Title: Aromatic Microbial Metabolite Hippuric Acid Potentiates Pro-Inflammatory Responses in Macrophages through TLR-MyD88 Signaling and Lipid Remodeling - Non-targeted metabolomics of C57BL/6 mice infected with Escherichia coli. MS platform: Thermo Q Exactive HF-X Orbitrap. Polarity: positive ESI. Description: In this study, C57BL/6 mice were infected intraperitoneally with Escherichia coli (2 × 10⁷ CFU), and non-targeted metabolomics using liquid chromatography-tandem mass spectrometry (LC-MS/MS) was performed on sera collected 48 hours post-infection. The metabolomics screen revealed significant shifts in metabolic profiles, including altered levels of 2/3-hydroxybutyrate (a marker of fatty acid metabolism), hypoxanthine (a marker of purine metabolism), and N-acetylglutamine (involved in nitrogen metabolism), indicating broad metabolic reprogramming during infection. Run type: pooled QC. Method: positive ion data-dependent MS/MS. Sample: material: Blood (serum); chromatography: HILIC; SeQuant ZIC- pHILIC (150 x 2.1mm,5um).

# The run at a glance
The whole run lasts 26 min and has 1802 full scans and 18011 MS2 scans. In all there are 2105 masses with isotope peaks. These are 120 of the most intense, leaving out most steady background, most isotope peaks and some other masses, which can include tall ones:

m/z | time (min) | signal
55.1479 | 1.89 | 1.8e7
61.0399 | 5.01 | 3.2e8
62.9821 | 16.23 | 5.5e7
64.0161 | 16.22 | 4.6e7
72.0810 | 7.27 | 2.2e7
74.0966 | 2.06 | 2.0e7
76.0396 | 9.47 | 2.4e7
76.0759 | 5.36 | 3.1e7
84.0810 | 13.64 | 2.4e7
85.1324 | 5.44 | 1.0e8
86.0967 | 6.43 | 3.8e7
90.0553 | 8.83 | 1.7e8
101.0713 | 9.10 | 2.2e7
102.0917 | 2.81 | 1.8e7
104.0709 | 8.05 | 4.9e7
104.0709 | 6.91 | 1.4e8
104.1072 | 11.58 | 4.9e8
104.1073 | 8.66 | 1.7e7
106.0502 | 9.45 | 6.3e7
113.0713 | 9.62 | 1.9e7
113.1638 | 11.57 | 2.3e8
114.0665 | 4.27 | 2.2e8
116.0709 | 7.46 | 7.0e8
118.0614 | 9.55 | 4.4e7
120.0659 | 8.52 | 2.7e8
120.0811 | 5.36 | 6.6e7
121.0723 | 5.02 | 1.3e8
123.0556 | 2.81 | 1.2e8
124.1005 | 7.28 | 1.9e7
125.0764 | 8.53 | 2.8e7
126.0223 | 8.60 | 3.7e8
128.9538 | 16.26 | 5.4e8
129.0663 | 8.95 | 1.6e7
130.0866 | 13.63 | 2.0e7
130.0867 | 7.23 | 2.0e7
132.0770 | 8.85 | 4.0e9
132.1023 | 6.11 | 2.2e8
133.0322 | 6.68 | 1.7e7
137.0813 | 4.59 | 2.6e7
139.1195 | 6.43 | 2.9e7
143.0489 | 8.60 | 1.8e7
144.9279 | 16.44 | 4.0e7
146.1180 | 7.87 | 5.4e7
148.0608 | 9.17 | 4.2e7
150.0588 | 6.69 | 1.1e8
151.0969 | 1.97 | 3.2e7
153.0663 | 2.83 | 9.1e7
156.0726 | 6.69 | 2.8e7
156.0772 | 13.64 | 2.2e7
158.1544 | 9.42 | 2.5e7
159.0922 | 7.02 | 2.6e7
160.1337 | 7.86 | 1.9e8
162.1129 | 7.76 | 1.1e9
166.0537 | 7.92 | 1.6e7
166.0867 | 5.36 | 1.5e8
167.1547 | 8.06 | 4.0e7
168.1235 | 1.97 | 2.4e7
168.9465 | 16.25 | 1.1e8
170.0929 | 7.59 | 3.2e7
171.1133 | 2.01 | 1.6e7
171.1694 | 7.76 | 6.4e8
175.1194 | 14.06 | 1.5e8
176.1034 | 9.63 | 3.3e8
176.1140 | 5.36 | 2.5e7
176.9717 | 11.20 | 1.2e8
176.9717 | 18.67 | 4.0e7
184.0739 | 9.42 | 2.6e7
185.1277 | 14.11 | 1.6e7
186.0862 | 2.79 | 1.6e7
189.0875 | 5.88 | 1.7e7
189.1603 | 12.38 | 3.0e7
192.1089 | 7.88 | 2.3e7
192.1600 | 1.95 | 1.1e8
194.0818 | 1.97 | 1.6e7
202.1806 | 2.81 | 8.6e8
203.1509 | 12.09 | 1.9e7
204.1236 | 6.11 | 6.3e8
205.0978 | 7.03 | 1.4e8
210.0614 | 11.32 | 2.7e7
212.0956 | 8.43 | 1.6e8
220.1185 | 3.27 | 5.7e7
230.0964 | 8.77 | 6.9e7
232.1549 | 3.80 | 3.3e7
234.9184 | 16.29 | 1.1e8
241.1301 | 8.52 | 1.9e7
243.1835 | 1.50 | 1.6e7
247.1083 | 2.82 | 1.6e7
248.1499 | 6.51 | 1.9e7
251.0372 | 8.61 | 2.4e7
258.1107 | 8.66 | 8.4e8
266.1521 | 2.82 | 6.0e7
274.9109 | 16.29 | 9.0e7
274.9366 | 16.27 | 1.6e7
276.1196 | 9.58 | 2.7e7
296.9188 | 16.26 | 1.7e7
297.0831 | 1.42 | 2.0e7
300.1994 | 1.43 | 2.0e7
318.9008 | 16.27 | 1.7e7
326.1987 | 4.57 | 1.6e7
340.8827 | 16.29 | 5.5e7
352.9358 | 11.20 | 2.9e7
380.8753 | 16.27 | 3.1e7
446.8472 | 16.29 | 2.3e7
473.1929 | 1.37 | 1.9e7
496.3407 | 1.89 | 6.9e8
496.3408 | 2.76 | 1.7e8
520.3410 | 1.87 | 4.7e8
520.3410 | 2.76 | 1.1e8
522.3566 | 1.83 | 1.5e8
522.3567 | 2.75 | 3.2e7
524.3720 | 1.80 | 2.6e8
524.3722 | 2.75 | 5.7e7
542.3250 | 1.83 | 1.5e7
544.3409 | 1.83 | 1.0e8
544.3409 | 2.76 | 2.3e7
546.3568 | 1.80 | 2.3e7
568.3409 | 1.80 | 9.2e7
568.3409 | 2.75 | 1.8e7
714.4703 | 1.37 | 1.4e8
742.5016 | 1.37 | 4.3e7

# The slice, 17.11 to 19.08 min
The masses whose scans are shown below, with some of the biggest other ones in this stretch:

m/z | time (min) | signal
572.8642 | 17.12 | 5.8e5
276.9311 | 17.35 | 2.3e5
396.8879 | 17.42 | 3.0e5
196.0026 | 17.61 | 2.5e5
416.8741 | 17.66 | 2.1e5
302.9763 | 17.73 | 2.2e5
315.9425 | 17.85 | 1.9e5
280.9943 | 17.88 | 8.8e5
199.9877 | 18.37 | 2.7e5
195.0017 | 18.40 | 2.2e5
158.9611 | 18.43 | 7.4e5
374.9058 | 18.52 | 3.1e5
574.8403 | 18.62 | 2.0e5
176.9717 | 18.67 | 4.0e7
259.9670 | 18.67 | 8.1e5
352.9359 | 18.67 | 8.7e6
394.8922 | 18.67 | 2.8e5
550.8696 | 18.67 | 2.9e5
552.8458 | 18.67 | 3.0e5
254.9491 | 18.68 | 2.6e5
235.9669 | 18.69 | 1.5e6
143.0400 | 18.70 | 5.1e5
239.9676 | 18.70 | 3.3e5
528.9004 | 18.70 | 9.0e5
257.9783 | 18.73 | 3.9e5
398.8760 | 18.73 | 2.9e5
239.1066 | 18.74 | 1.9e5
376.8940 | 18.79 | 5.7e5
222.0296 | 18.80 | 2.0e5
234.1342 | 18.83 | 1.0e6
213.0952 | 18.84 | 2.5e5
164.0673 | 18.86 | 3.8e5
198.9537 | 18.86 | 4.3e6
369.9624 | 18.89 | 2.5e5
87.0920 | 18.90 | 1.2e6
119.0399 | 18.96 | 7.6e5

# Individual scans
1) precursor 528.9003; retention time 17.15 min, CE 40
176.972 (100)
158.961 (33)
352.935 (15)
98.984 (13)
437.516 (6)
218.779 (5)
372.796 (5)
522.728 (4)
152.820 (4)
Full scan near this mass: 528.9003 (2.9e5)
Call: Reads as inorganic or metal-containing ion.

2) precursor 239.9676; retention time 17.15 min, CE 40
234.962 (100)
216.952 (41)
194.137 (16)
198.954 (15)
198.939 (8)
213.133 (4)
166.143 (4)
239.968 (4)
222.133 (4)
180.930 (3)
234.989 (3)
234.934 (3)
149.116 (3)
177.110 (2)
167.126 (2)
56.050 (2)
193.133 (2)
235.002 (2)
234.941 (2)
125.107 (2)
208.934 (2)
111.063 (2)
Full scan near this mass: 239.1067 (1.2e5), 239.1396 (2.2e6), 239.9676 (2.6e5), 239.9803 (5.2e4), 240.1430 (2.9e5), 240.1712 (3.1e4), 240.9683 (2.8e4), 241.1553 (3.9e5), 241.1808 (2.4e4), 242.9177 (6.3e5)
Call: Reads as inorganic or metal-containing ion. The spectrum may be mixed.

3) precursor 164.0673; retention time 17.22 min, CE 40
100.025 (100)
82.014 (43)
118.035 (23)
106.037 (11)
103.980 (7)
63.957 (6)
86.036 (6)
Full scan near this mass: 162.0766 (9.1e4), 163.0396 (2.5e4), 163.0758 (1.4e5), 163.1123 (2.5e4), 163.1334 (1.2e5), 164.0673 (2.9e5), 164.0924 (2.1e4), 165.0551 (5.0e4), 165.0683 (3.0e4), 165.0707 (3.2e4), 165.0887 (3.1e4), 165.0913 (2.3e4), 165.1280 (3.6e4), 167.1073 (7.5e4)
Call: Reads as magnesium adduct ion (MgC6H10N3O+).

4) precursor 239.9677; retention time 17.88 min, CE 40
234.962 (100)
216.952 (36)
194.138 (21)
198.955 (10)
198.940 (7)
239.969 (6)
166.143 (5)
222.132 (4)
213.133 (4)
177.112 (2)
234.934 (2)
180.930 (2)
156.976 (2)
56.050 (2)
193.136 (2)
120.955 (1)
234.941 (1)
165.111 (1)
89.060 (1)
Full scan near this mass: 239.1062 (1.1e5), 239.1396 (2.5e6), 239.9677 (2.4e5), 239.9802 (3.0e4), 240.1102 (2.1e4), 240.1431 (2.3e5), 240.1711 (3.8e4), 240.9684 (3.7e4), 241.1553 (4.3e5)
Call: Reads as inorganic or metal-containing ion. The spectrum may be mixed.

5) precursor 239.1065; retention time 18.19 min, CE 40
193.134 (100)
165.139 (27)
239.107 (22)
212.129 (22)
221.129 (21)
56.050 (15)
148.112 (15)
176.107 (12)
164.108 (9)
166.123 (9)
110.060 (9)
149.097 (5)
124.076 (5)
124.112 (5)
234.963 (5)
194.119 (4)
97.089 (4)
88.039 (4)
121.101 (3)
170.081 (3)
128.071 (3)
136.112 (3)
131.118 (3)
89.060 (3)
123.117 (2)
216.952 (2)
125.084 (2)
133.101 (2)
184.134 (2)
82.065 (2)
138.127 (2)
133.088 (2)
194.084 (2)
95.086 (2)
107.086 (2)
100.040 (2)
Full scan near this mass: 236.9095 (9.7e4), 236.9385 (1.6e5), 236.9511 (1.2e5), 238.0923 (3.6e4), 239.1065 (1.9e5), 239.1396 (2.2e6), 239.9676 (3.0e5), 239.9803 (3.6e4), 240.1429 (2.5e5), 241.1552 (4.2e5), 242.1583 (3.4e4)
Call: The ion is C8H19N2O4S+. Much of the strong signal is not assigned to this ion. The spectrum may be mixed.

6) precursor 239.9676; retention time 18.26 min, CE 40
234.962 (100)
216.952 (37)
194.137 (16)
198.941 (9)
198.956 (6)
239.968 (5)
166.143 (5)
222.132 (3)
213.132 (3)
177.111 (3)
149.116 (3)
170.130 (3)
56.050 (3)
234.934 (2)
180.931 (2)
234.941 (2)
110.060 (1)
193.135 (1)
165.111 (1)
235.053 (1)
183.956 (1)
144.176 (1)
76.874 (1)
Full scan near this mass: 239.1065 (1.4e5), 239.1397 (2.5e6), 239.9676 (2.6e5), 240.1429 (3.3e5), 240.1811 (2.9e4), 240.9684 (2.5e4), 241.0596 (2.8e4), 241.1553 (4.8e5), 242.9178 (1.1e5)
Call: Reads as inorganic or metal-containing ion. The spectrum may be mixed.

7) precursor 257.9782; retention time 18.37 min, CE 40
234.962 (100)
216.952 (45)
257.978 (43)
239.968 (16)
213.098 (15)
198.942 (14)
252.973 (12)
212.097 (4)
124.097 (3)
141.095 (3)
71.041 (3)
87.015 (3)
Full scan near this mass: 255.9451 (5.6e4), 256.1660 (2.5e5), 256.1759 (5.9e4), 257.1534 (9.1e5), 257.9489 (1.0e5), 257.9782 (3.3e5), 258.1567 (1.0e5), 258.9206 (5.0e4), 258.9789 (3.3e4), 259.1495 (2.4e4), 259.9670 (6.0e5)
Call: Reads as inorganic or metal-containing ion.

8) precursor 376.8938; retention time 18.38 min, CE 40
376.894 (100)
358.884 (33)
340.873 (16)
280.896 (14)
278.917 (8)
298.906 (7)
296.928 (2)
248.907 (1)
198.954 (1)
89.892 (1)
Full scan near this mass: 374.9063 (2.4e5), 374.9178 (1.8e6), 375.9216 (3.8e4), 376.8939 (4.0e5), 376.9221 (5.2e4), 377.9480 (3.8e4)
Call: Reads as inorganic or metal-containing ion.

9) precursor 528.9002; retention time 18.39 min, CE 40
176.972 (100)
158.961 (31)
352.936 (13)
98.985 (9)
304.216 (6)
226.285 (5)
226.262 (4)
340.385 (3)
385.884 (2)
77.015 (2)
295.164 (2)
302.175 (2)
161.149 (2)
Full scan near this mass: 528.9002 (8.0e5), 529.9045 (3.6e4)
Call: Reads as inorganic or metal-containing ion.

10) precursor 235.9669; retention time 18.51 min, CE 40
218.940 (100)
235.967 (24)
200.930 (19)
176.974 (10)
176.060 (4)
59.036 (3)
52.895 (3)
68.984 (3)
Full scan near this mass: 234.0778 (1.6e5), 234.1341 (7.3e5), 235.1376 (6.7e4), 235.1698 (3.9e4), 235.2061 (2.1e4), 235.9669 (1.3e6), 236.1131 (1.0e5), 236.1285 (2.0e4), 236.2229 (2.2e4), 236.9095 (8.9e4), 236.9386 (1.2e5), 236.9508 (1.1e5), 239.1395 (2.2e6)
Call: Reads as inorganic or metal-containing ion. A better scan would help confirm this.

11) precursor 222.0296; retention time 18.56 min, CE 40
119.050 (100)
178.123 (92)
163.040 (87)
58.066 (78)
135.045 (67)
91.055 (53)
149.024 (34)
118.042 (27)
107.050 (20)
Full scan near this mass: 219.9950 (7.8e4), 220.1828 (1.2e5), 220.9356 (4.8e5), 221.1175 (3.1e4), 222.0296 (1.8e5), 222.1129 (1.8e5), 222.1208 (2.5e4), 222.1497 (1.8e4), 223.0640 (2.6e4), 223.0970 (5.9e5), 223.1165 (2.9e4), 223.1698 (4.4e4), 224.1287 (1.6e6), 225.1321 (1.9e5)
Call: Fragments with one fitting formula: 58.066 C3H8N+. The spectrum may be mixed.

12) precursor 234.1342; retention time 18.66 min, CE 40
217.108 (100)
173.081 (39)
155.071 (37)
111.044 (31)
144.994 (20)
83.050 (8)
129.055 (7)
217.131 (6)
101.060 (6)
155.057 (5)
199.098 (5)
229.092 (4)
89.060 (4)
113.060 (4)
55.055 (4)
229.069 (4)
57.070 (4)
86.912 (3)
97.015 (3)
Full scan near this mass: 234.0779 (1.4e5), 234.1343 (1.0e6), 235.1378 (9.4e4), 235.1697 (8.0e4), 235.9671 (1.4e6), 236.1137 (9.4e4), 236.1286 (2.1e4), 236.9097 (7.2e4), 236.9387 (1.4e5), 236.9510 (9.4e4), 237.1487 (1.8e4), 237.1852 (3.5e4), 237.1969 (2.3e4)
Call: The ion is C10H20NO5+.
Peak assignments:
217.108 C10H17O5+ (loss of NH3)
199.098 C10H15O4+ (loss of H2O + NH3)
173.081 C8H13O4+ (loss of C2H7NO)
155.071 C8H11O3+
129.055 C6H9O3+
113.060 C6H9O2+
111.044 C6H7O2+
101.060 C5H9O2+
89.060 C4H9O2+
83.050 C5H7O+
55.055 C4H7+

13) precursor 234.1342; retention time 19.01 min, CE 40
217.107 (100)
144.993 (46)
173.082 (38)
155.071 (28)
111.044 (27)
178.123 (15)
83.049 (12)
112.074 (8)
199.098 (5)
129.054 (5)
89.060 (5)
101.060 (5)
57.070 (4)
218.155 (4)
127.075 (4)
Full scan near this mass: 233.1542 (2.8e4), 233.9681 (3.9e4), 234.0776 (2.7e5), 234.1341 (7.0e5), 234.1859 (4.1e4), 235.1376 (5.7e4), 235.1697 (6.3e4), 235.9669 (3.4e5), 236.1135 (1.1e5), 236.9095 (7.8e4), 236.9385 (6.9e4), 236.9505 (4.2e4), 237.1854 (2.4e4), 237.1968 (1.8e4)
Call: [M+NH4]+ of C10H16O5; probably Lactone G (AA-DEG), O=C1CCCCC(=O)OCCOCCO1 or a near isomer.
Peak assignments:
217.107 C10H17O5+ (loss of NH3)
173.082 C8H13O4+ (loss of C2H7NO)
155.071 C8H11O3+
129.054 C6H9O3+
111.044 C6H7O2+
101.060 C5H9O2+
89.060 C4H9O2+
83.049 C5H7O+
57.070 C4H9+
Candidates for C10H16O5 [M+NH4]+, with the chance of each:
Lactone G (AA-DEG), O=C1CCCCC(=O)OCCOCCO1, p=0.41
other, p=0.59

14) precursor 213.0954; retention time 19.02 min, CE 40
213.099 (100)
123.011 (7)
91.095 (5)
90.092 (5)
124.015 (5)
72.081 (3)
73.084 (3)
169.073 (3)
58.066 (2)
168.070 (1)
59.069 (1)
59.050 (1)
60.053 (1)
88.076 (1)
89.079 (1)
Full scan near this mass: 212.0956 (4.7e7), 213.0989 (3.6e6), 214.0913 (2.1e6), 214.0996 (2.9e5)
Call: Fragments with one fitting formula: 90.092 C4H12NO+, 88.076 C4H10NO+, 59.050 C3H7O+, 58.066 C3H8N+. The spectrum may be mixed.

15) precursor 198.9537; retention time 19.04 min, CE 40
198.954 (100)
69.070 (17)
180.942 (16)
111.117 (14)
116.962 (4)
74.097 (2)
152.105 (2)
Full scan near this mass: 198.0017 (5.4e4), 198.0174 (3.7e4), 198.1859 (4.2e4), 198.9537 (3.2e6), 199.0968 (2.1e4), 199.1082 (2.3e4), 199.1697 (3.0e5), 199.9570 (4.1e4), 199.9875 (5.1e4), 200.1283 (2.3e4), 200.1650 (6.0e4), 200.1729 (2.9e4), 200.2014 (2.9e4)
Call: The ion is CH6NaO6P2+. This ion alone may not settle the call.

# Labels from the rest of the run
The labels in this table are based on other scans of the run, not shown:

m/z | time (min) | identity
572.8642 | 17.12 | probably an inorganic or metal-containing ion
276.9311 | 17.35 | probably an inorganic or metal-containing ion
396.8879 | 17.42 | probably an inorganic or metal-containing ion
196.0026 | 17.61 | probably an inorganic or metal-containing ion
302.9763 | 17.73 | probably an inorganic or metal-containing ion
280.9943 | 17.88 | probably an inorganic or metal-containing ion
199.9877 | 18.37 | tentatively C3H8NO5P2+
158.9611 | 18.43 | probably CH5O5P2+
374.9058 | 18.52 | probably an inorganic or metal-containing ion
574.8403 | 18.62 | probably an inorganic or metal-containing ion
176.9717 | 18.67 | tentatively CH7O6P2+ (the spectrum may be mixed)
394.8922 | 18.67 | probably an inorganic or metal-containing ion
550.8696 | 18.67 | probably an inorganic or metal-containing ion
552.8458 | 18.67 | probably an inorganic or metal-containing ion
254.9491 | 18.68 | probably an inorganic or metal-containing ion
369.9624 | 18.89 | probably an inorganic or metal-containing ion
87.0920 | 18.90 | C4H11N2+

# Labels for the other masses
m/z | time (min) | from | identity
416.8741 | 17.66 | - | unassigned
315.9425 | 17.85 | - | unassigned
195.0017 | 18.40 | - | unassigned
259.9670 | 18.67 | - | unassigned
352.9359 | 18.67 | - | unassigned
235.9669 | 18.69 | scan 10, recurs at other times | probably an inorganic or metal-containing ion (perhaps background, or a peak's tail)
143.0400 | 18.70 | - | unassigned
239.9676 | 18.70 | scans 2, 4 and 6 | probably an inorganic or metal-containing ion
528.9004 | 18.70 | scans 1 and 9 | probably an inorganic or metal-containing ion
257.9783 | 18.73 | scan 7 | probably an inorganic or metal-containing ion
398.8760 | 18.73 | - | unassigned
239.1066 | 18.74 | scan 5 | probably C8H19N2O4S+ (the spectrum may be mixed)
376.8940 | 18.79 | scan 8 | probably an inorganic or metal-containing ion
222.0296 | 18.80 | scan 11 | unassigned
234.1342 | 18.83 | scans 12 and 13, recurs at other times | likely Lactone G (AA-DEG) or an isomer, C10H16O5 [M+NH4]+, usually a lab contaminant (perhaps background, or a peak's tail)
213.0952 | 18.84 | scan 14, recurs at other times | unassigned (perhaps background, or a peak's tail)
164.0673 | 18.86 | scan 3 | probably a magnesium adduct ion
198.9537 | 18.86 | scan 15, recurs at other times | probably CH6NaO6P2+ (perhaps background, or a peak's tail)
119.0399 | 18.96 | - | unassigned